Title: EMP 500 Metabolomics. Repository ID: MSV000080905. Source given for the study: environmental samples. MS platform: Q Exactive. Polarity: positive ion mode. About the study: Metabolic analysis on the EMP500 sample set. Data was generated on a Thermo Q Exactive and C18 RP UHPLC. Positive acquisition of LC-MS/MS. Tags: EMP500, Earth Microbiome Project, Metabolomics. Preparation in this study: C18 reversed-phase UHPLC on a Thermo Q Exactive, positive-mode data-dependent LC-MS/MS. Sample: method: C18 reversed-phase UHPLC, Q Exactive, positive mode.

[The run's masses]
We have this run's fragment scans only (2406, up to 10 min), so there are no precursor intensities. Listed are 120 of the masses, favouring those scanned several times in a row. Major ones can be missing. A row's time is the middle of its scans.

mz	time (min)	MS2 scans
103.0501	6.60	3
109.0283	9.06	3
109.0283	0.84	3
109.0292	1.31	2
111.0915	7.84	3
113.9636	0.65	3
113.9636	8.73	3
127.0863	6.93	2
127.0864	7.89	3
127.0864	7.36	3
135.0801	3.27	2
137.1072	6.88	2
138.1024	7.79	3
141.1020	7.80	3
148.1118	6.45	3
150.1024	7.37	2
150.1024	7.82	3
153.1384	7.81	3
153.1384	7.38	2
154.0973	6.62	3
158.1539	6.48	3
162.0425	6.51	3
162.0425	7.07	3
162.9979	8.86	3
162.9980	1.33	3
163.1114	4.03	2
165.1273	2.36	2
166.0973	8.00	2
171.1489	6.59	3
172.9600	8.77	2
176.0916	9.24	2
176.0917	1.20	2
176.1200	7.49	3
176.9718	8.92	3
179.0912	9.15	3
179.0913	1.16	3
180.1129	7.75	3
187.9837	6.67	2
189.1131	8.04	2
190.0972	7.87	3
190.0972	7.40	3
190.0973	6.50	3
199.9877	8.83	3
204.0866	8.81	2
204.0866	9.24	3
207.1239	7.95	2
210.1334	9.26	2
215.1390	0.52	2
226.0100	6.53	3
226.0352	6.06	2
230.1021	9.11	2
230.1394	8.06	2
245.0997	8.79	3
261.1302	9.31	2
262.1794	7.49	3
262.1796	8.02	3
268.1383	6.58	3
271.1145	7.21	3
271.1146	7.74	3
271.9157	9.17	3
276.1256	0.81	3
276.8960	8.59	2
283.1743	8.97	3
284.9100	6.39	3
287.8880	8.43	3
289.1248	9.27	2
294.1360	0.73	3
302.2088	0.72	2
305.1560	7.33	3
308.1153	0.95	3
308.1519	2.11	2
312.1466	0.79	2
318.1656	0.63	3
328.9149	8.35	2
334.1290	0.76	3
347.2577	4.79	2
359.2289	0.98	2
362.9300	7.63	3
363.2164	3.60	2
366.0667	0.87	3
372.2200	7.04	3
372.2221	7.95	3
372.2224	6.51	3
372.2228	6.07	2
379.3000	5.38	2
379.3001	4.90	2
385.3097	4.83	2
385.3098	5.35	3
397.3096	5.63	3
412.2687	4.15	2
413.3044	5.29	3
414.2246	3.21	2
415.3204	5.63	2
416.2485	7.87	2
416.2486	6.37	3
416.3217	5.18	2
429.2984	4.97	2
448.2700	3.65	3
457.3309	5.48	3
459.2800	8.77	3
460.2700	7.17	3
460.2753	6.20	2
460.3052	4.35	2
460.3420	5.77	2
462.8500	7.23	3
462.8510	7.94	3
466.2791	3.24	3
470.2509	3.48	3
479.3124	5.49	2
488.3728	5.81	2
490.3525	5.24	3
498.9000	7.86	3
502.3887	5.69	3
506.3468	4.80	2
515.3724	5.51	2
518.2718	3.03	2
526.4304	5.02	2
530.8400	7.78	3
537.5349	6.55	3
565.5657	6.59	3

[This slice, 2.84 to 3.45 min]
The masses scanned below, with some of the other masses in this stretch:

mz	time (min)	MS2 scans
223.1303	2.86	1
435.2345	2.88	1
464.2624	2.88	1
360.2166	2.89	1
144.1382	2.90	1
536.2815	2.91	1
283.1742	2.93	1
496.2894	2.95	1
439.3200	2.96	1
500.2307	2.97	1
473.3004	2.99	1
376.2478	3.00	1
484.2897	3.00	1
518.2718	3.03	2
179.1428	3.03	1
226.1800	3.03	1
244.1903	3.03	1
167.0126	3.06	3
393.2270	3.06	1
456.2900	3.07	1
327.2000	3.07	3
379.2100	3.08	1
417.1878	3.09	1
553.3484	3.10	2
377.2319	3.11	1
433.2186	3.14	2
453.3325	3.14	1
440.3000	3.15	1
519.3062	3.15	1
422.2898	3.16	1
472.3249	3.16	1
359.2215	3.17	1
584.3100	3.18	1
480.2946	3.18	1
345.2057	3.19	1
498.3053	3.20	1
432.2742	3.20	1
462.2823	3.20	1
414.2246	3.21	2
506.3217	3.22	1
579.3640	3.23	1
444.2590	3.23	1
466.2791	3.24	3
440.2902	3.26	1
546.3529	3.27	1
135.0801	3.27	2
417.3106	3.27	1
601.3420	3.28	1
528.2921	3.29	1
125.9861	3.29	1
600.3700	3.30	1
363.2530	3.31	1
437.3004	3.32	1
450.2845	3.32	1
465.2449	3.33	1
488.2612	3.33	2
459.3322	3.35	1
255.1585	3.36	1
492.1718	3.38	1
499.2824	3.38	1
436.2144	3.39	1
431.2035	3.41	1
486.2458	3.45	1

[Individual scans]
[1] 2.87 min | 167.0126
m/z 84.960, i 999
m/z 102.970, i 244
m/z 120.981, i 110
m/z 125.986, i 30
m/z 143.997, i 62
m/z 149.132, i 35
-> Likely inorganic or metal-containing ion.

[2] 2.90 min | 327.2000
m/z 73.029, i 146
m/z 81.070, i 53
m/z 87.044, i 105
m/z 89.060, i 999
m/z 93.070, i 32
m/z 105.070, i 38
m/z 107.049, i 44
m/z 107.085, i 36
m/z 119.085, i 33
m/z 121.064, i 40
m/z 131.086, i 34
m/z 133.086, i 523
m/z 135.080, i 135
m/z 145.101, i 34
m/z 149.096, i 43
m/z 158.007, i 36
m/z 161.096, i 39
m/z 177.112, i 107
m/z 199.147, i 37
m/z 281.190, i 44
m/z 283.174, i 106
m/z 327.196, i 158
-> [M+H]+ of C14H30O8, probably heptaethylene glycol, OCCOCCOCCOCCOCCOCCOCCO. Class: Organooxygen compounds.
Fragment ions: 73.029: C3H5O2+; 81.070: C6H9+; 87.044: C4H7O2+; 89.060: C4H9O2+; 107.049: C7H7O+; 133.086: C6H13O3+ (loss of C8H18O5); 135.080: C9H11O+; 149.096: C10H13O+; 177.112: C8H17O4+ (loss of C6H14O4); 283.174: C12H27O7+ (loss of C2H4O)
Ranked candidates for C14H30O8 [M+H]+: heptaethylene glycol, OCCOCCOCCOCCOCCOCCOCCO 71%; not listed 29%

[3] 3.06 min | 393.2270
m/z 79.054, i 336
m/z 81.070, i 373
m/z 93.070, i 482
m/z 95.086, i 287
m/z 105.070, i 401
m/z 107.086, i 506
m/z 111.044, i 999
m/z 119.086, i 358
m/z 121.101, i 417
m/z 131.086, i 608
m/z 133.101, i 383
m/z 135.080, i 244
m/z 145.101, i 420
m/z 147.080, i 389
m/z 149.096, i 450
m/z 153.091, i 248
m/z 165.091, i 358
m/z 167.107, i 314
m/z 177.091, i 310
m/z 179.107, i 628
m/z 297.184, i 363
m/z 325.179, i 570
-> Composition C22H33O6+; not identified further.
Fragment ions: 79.054: C6H7+; 81.070: C6H9+; 93.070: C7H9+; 95.086: C7H11+; 105.070: C8H9+; 107.086: C8H11+; 111.044: C6H7O2+; 119.086: C9H11+; 121.101: C9H13+; 131.086: C10H11+; 133.101: C10H13+; 135.080: C9H11O+; 145.101: C11H13+; 147.080: C10H11O+; 149.096: C10H13O+; 153.091: C9H13O2+; 165.091: C10H13O2+; 167.107: C10H15O2+; 177.091: C11H13O2+; 179.107: C11H15O2+; 297.184: C20H25O2+; 325.179: C21H25O3+

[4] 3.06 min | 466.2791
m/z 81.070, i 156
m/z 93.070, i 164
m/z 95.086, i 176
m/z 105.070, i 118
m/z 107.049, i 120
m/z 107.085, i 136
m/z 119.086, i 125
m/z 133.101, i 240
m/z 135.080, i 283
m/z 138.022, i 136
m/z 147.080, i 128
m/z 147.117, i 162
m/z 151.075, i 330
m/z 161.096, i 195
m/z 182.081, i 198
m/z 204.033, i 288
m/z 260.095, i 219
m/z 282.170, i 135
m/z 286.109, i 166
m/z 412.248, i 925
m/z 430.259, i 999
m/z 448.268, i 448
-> Composition C25H40NO7+; not identified further.
Fragment ions: 81.070: C6H9+; 93.070: C7H9+; 95.086: C7H11+; 105.070: C8H9+; 107.049: C7H7O+; 107.085: C8H11+; 119.086: C9H11+; 133.101: C10H13+; 135.080: C9H11O+; 147.080: C10H11O+; 147.117: C11H15+; 151.075: C9H11O2+; 161.096: C11H13O+; 182.081: C9H12NO3+; 282.170: C15H24NO4+ (loss of C10H16O3); 412.248: C25H34NO4+ (loss of 3 H2O); 430.259: C25H36NO5+ (loss of 2 H2O); 448.268: C25H38NO6+ (loss of H2O)

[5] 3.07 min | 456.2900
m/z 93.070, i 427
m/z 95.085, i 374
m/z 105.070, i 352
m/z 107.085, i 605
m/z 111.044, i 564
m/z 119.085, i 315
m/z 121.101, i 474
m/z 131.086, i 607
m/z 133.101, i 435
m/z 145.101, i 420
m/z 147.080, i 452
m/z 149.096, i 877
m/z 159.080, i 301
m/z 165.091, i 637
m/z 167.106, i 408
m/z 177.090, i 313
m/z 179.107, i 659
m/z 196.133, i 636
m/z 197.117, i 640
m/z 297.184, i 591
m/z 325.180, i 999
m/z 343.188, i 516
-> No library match. Formula: undetermined. Fragments with one fitting formula: 149.096 C10H13O+, 145.101 C11H13+, 133.101 C10H13+, 131.086 C10H11+, 121.101 C9H13+, 119.085 C9H11+, 111.044 C6H7O2+, 107.085 C8H11+, 105.070 C8H9+, 95.085 C7H11+, 93.070 C7H9+.

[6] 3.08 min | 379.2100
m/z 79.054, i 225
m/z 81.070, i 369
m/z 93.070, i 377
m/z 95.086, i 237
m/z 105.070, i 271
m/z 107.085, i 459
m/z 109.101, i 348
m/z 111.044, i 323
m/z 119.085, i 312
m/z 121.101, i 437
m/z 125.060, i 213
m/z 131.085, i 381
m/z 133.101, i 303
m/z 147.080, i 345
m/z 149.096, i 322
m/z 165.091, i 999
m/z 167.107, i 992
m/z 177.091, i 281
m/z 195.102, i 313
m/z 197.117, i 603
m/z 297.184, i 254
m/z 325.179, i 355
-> Tentative composition C21H31O6+.
Fragment ions: 79.054: C6H7+; 81.070: C6H9+; 93.070: C7H9+; 95.086: C7H11+; 105.070: C8H9+; 107.085: C8H11+; 109.101: C8H13+; 111.044: C6H7O2+; 119.085: C9H11+; 121.101: C9H13+; 125.060: C7H9O2+; 131.085: C10H11+; 133.101: C10H13+; 147.080: C10H11O+; 149.096: C10H13O+; 165.091: C10H13O2+; 167.107: C10H15O2+; 177.091: C11H13O2+; 195.102: C11H15O3+ (loss of C10H16O3); 197.117: C11H17O3+ (loss of C10H14O3); 297.184: C20H25O2+; 325.179: C21H25O3+ (loss of 3 H2O)

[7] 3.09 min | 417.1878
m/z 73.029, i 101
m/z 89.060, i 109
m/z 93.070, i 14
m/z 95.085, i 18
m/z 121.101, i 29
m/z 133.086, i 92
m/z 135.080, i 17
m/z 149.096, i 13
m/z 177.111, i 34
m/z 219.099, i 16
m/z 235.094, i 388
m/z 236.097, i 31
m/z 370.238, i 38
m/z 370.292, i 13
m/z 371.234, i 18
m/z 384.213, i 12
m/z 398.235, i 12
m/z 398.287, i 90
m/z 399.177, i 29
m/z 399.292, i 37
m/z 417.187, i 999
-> Composition C21H30NaO7+; not identified further.
Fragment ions: 73.029: C3H5O2+; 89.060: C4H9O2+; 95.085: C7H11+; 121.101: C9H13+; 133.086: C6H13O3+; 135.080: C9H11O+; 177.111: C8H17O4+; 219.099: C11H16NaO3+ (loss of C10H14O4); 235.094: C11H16NaO4+ (loss of C10H14O3); 399.177: C21H28NaO6+ (loss of H2O); 417.187: C21H30NaO7+ (precursor)

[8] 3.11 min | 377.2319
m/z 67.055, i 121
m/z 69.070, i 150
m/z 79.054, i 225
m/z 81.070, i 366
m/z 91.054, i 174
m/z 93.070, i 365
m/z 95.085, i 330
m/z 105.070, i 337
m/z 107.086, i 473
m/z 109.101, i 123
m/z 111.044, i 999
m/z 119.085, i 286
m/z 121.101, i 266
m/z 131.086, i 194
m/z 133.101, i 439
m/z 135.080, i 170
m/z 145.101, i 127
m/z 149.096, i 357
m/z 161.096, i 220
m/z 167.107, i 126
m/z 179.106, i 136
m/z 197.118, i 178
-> Composition C22H33O5+; not identified further.
Fragment ions: 67.055: C5H7+; 69.070: C5H9+; 79.054: C6H7+; 81.070: C6H9+; 91.054: C7H7+; 93.070: C7H9+; 95.085: C7H11+; 105.070: C8H9+; 107.086: C8H11+; 109.101: C8H13+; 111.044: C6H7O2+; 119.085: C9H11+; 121.101: C9H13+; 131.086: C10H11+; 133.101: C10H13+; 135.080: C9H11O+; 145.101: C11H13+; 149.096: C10H13O+; 161.096: C11H13O+; 167.107: C10H15O2+; 179.106: C11H15O2+ (loss of C11H18O3); 197.118: C11H17O3+ (loss of C11H16O2)

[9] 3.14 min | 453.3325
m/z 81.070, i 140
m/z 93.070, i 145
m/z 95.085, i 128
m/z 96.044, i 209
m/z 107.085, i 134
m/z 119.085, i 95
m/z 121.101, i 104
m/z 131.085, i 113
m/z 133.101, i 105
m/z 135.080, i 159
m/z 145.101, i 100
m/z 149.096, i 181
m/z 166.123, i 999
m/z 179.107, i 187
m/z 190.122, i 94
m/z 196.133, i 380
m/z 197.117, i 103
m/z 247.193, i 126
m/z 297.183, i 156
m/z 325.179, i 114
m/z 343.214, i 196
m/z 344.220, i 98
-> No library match. Formula candidates: C25H45N2O5+ 0.27. Fragments with one fitting formula: 166.123 C10H16NO+, 149.096 C10H13O+, 145.101 C11H13+, 135.080 C9H11O+, 133.101 C10H13+, 131.085 C10H11+, 121.101 C9H13+, 119.085 C9H11+, 107.085 C8H11+, 96.044 C5H6NO+, 95.085 C7H11+, 93.070 C7H9+, 81.070 C6H9+.

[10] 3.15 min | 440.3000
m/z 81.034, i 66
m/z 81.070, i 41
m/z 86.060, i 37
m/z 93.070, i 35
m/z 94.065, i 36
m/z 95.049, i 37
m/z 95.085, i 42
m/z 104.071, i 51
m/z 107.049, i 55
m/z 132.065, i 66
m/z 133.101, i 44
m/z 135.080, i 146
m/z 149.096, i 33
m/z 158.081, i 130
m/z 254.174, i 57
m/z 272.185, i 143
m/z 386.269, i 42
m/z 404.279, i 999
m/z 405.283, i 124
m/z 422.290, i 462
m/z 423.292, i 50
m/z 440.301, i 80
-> Likely formula C24H41NO6 ([M+H]+, ion C24H42NO6+).
Fragment ions: 81.034: C5H5O+; 81.070: C6H9+; 95.085: C7H11+; 104.071: C4H10NO2+; 107.049: C7H7O+; 132.065: C5H10NO3+; 133.101: C10H13+; 135.080: C9H11O+; 158.081: C7H12NO3+; 254.174: C14H24NO3+ (loss of C10H18O3); 272.185: C14H26NO4+ (loss of C10H16O2); 386.269: C24H36NO3+ (loss of 3 H2O); 404.279: C24H38NO4+ (loss of 2 H2O); 422.290: C24H40NO5+ (loss of H2O); 440.301: C24H42NO6+ (precursor)

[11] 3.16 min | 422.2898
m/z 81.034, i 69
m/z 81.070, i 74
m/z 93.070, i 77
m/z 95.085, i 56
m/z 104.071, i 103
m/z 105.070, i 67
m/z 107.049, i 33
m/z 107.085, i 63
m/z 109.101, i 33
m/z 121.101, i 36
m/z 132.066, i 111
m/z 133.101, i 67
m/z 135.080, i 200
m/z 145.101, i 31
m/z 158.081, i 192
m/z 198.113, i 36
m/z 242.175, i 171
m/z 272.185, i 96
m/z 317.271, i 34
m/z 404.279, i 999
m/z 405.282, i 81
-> Comes out with scan 10, and together they fit one molecule, C24H41NO6, as [M+H]+ there and [M+H-H2O]+ here. The ion is then C24H40NO5+.
Fragment ions: 81.034: C5H5O+; 81.070: C6H9+; 93.070: C7H9+; 95.085: C7H11+; 104.071: C4H10NO2+; 105.070: C8H9+; 107.085: C8H11+; 132.066: C5H10NO3+; 133.101: C10H13+; 135.080: C9H11O+; 158.081: C7H12NO3+; 242.175: C13H24NO3+ (loss of C11H16O2); 272.185: C14H26NO4+ (loss of C10H14O); 404.279: C24H38NO4+ (loss of H2O)

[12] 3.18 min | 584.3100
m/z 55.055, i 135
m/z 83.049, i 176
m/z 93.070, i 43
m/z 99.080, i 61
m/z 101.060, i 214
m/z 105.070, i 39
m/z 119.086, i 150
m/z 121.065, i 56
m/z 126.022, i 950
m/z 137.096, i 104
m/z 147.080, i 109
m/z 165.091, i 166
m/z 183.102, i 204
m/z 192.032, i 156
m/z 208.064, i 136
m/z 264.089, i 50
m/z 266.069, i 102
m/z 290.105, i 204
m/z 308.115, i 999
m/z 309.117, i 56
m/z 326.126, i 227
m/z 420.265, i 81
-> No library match. Formula candidates: C26H50NO11S+ 0.08. Fragments with one fitting formula: 137.096 C9H13O+, 121.065 C8H9O+, 119.086 C9H11+, 101.060 C5H9O2+, 99.080 C6H11O+, 83.049 C5H7O+, 55.055 C4H7+.

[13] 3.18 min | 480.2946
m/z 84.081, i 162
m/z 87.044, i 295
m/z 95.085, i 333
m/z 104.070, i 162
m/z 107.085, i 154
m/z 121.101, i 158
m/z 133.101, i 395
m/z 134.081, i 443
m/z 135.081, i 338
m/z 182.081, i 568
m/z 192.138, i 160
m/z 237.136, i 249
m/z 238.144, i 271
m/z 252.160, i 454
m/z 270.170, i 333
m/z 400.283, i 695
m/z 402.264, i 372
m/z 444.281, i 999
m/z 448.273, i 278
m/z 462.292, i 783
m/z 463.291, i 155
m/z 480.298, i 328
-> Tentative composition C26H42NO7+.
Fragment ions: 84.081: C5H10N+; 87.044: C4H7O2+; 95.085: C7H11+; 104.070: C4H10NO2+; 107.085: C8H11+; 121.101: C9H13+; 133.101: C10H13+; 134.081: C5H12NO3+; 135.081: C9H11O+; 182.081: C9H12NO3+; 192.138: C12H18NO+; 237.136: C13H19NO3+•; 238.144: C13H20NO3+; 252.160: C14H22NO3+; 270.170: C14H24NO4+; 400.283: C25H38NO3+ (loss of CH4O4); 402.264: C24H36NO4+ (loss of C2H6O3); 463.291: C26H41NO6+•; 480.298: C26H42NO7+ (precursor)

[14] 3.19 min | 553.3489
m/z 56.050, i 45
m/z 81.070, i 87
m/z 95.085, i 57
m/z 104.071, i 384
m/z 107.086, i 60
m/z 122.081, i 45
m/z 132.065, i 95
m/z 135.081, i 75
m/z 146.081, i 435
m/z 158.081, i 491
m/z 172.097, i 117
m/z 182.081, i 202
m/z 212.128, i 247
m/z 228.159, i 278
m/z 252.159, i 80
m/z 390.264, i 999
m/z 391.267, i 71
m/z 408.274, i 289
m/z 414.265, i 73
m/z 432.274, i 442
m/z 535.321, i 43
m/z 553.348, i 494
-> Tentative composition C29H49N2O8+.
Fragment ions: 56.050: C3H6N+; 81.070: C6H9+; 95.085: C7H11+; 104.071: C4H10NO2+; 107.086: C8H11+; 122.081: C4H12NO3+; 132.065: C5H10NO3+; 135.081: C9H11O+; 146.081: C6H12NO3+; 158.081: C7H12NO3+; 172.097: C8H14NO3+; 182.081: C9H12NO3+; 212.128: C11H18NO3+; 228.159: C12H22NO3+; 252.159: C14H22NO3+; 390.264: C23H36NO4+ (loss of C6H13NO4); 408.274: C23H38NO5+ (loss of C6H11NO3); 432.274: C25H38NO5+ (loss of C4H11NO3); 553.348: C29H49N2O8+ (precursor)

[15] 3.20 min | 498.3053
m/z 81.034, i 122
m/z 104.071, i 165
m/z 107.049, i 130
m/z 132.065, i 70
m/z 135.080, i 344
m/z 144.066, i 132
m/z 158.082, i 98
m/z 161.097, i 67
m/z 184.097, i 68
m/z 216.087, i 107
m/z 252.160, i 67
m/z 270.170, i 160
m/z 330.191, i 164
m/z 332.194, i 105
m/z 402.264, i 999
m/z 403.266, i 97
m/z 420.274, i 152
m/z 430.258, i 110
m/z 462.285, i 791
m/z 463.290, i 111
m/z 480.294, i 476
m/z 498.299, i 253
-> Composition C26H44NO8+; not identified further.
Fragment ions: 81.034: C5H5O+; 104.071: C4H10NO2+; 107.049: C7H7O+; 132.065: C5H10NO3+; 135.080: C9H11O+; 144.066: C6H10NO3+; 158.082: C7H12NO3+; 161.097: C11H13O+; 184.097: C9H14NO3+; 216.087: C9H14NO5+; 252.160: C14H22NO3+; 270.170: C14H24NO4+; 330.191: C16H28NO6+ (loss of C10H16O2); 402.264: C24H36NO4+; 420.274: C24H38NO5+ (loss of C2H6O3); 430.258: C25H36NO5+; 462.285: C26H40NO6+ (loss of 2 H2O); 480.294: C26H42NO7+ (loss of H2O)

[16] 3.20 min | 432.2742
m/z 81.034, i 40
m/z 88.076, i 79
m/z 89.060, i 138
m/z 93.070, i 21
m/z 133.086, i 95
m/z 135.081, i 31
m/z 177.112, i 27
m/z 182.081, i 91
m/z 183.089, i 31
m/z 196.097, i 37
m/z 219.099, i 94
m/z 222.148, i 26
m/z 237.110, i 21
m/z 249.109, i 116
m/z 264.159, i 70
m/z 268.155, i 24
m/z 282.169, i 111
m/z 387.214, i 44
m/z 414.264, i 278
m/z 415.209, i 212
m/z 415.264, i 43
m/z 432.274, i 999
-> Likely formula C25H37NO5 ([M+H]+, ion C25H38NO5+).
Fragment ions: 81.034: C5H5O+; 88.076: C4H10NO+; 93.070: C7H9+; 135.081: C9H11O+; 182.081: C9H12NO3+; 183.089: C9H13NO3+•; 196.097: C10H14NO3+; 222.148: C13H20NO2+; 264.159: C15H22NO3+ (loss of C10H16O2); 268.155: C14H22NO4+ (loss of C11H16O); 282.169: C15H24NO4+ (loss of C10H14O); 414.264: C25H36NO4+ (loss of H2O); 432.274: C25H38NO5+ (precursor)

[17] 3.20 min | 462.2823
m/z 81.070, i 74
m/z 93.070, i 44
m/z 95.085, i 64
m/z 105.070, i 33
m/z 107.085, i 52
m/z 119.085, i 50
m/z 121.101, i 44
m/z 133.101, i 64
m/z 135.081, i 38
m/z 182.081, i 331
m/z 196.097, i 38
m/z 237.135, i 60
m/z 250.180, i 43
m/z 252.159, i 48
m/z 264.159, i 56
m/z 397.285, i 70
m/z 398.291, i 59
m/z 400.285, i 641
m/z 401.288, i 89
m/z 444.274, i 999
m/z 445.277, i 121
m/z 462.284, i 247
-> Elutes with scan 10, and the two masses fit one molecule, C24H41NO6, as [M+H]+ there and [M+Na]+ here. Without that clue: Likely formula C26H39NO6 ([M+H]+, ion C26H40NO6+).
Fragment ions: 81.070: C6H9+; 93.070: C7H9+; 95.085: C7H11+; 107.085: C8H11+; 119.085: C9H11+; 121.101: C9H13+; 133.101: C10H13+; 182.081: C9H12NO3+; 250.180: C15H24NO2+; 252.159: C14H22NO3+; 264.159: C15H22NO3+ (loss of C11H18O3); 400.285: C25H38NO3+ (loss of CH2O3); 444.274: C26H38NO5+ (loss of H2O); 462.284: C26H40NO6+ (precursor)

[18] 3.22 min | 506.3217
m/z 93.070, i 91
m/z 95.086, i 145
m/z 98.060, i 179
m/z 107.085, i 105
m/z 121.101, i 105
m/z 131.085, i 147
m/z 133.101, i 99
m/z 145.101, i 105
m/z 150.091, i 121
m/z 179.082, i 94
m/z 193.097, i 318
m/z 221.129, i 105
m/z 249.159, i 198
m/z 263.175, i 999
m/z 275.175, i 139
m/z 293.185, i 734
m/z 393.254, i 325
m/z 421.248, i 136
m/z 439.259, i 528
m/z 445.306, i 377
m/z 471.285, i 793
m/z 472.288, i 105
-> Tentative composition C27H44N3O6+.
Fragment ions: 93.070: C7H9+; 95.086: C7H11+; 98.060: C5H8NO+; 107.085: C8H11+; 121.101: C9H13+; 131.085: C10H11+; 133.101: C10H13+; 145.101: C11H13+; 150.091: C9H12NO+; 179.082: C9H11N2O2+; 193.097: C10H13N2O2+; 221.129: C12H17N2O2+; 249.159: C14H21N2O2+; 263.175: C15H23N2O2+; 275.175: C16H23N2O2+; 293.185: C16H25N2O3+; 393.254: C25H33N2O2+; 421.248: C26H33N2O3+; 439.259: C26H35N2O4+; 445.306: C26H41N2O4+ (loss of CH3NO2); 471.285: C27H39N2O5+ (loss of H2O + NH3)

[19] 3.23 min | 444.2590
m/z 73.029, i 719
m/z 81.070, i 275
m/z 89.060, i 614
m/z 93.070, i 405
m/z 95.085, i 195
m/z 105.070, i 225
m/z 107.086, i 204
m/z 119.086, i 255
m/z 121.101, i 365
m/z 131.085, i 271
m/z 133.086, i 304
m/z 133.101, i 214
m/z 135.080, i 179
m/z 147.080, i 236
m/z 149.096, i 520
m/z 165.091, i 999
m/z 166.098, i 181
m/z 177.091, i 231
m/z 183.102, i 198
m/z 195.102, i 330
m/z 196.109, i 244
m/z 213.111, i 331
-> Tentative composition C22H38NO8+.
Fragment ions: 73.029: C3H5O2+; 81.070: C6H9+; 89.060: C4H9O2+; 93.070: C7H9+; 95.085: C7H11+; 105.070: C8H9+; 107.086: C8H11+; 119.086: C9H11+; 121.101: C9H13+; 131.085: C10H11+; 133.086: C6H13O3+; 133.101: C10H13+; 135.080: C9H11O+; 147.080: C10H11O+; 149.096: C10H13O+; 165.091: C10H13O2+; 166.098: C10H14O2+•; 177.091: C11H13O2+; 183.102: C10H15O3+; 195.102: C11H15O3+; 196.109: C11H16O3+•

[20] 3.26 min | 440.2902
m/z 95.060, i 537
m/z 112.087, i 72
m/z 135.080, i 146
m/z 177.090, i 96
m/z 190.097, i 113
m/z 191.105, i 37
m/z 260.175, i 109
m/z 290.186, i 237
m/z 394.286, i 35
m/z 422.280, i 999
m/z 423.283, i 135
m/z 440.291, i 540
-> Likely formula C26H37N3O3 ([M+H]+, ion C26H38N3O3+).
Fragment ions: 95.060: C5H7N2+; 112.087: C5H10N3+; 135.080: C9H11O+; 190.097: C10H12N3O+; 260.175: C15H22N3O+ (loss of C11H16O2); 290.186: C16H24N3O2+ (loss of C10H14O); 422.280: C26H36N3O2+ (loss of H2O); 440.291: C26H38N3O3+ (precursor)

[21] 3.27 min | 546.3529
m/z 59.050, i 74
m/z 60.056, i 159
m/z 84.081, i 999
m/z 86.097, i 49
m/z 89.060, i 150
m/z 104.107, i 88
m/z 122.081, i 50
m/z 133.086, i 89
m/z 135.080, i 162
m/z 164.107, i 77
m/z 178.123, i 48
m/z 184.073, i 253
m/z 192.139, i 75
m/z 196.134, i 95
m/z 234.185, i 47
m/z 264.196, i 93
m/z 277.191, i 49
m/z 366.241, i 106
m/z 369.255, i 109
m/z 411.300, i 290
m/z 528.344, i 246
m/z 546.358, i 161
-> Tentative composition C30H48N3O6+.
Fragment ions: 59.050: C3H7O+; 84.081: C5H10N+; 86.097: C5H12N+; 104.107: C5H14NO+; 122.081: C4H12NO3+; 135.080: C9H11O+; 164.107: C10H14NO+; 178.123: C11H16NO+; 192.139: C12H18NO+; 196.134: C11H18NO2+; 234.185: C15H24NO+; 264.196: C16H26NO2+; 277.191: C16H25N2O2+; 366.241: C21H34O5+•; 369.255: C23H33N2O2+ (loss of C7H15NO4); 411.300: C26H39N2O2+ (loss of C4H9NO4); 528.344: C30H46N3O5+ (loss of H2O); 546.358: C30H48N3O6+ (precursor)

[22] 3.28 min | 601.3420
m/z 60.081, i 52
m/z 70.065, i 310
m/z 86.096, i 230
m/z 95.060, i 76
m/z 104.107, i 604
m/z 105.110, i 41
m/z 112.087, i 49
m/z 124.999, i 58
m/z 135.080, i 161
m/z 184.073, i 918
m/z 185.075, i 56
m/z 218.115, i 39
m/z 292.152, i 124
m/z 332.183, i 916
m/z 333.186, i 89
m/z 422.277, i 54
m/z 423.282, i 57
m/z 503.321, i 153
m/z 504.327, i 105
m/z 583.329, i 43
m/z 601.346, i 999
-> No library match. Formula: undetermined. Fragments with one fitting formula: 135.080 C9H11O+, 112.087 C5H10N3+, 104.107 C5H14NO+, 95.060 C5H7N2+, 86.096 C5H12N+, 70.065 C4H8N+, 60.081 C3H10N+. Often a marker: 104.107 (choline), 70.065 (proline immonium); isomers are possible.

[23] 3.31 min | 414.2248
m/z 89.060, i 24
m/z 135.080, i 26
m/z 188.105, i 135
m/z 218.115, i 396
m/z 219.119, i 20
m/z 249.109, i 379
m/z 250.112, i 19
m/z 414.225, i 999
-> Likely formula C22H33NO5 ([M+Na]+, ion C22H33NNaO5+).
Fragment ions: 135.080: C9H11O+; 188.105: C10H15NNaO+; 218.115: C11H17NNaO2+ (loss of C11H16O3); 249.109: C12H18NaO4+ (loss of C10H15NO); 414.225: C22H33NNaO5+ (precursor)

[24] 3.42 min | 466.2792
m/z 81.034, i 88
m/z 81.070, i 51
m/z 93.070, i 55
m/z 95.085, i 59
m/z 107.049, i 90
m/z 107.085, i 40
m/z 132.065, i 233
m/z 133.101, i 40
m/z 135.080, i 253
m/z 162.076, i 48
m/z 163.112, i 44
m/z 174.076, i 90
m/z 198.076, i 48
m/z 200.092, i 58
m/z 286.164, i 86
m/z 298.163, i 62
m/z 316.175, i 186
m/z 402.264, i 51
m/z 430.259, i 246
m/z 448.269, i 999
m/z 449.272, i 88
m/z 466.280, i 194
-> Composition C25H40NO7+; not identified further.
Fragment ions: 81.034: C5H5O+; 81.070: C6H9+; 93.070: C7H9+; 95.085: C7H11+; 107.049: C7H7O+; 107.085: C8H11+; 132.065: C5H10NO3+; 133.101: C10H13+; 135.080: C9H11O+; 162.076: C6H12NO4+; 163.112: C11H15O+; 174.076: C7H12NO4+; 198.076: C9H12NO4+; 200.092: C9H14NO4+; 286.164: C14H24NO5+ (loss of C11H16O2); 298.163: C15H24NO5+ (loss of C10H16O2); 316.175: C15H26NO6+ (loss of C10H14O); 402.264: C24H36NO4+ (loss of CH2O2 + H2O); 430.259: C25H36NO5+ (loss of 2 H2O); 448.269: C25H38NO6+ (loss of H2O); 466.280: C25H40NO7+ (precursor)

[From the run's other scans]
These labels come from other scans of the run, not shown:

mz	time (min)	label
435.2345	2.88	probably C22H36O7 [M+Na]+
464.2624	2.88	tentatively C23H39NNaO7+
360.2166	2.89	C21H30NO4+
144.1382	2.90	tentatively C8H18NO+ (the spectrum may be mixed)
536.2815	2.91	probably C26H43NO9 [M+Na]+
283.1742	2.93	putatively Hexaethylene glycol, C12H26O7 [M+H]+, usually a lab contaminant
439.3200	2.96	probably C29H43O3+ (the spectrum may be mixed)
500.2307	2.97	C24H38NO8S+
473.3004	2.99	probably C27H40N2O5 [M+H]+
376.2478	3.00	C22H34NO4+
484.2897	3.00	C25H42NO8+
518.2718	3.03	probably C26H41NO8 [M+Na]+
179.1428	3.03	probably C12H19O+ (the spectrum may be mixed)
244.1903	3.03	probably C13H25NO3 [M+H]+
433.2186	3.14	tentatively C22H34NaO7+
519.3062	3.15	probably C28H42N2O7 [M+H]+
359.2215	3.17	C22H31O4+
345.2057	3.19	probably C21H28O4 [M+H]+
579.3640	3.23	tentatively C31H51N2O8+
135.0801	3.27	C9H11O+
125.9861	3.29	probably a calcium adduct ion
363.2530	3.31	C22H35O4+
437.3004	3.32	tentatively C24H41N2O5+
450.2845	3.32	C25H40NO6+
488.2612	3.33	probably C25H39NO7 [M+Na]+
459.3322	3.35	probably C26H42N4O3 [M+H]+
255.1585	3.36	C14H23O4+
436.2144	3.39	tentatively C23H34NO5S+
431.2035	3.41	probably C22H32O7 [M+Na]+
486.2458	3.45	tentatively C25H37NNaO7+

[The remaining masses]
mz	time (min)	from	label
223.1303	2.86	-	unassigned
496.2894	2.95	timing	probably [M+H]+ of the molecule that gives 518.2718 (C26H41NO8)
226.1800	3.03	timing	probably [M+H-H2O]+ of the molecule that gives 244.1903 (C13H25NO3)
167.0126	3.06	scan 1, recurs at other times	probably an inorganic or metal-containing ion (perhaps background, or a peak's tail)
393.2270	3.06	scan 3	C22H33O6+
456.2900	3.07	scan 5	unassigned
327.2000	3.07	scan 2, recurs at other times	likely heptaethylene glycol, C14H30O8 [M+H]+, usually a lab contaminant (perhaps background, or a peak's tail)
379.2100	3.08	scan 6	tentatively C21H31O6+
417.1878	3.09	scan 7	C21H30NaO7+
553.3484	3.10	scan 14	tentatively C29H49N2O8+
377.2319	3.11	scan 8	C22H33O5+
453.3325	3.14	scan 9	unassigned
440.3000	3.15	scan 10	probably C24H41NO6 [M+H]+
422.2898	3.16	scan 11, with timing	probably [M+H-H2O]+ of the molecule that gives 440.3000 (C24H41NO6)
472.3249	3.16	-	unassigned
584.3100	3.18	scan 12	unassigned
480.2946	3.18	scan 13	tentatively C26H42NO7+
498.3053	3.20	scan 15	C26H44NO8+
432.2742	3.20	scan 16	probably C25H37NO5 [M+H]+
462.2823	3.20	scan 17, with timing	probably C26H39NO6 [M+H]+, though it may just be [M+Na]+ of the molecule that gives 440.3000 (C24H41NO6)
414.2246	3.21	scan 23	probably C22H33NO5 [M+Na]+
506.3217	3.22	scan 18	tentatively C27H44N3O6+
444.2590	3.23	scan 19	tentatively C22H38NO8+
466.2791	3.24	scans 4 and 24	C25H40NO7+
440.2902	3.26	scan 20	probably C26H37N3O3 [M+H]+
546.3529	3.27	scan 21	tentatively C30H48N3O6+
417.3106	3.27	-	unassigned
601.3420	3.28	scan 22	unassigned
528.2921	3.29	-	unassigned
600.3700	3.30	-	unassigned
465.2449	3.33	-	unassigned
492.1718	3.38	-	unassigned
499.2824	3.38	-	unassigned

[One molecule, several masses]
- At 3.03 min, 2 masses probably come from one molecule, C26H41NO8: 518.2718 [M+Na]+ and 496.2894 [M+H]+.
- At 3.03 min, 2 masses probably come from one molecule, C13H25NO3: 244.1903 [M+H]+ and 226.1800 [M+H-H2O]+.
- At 3.15 min, 2 masses probably come from one molecule, C24H41NO6: 440.3000 [M+H]+ and 422.2898 [M+H-H2O]+.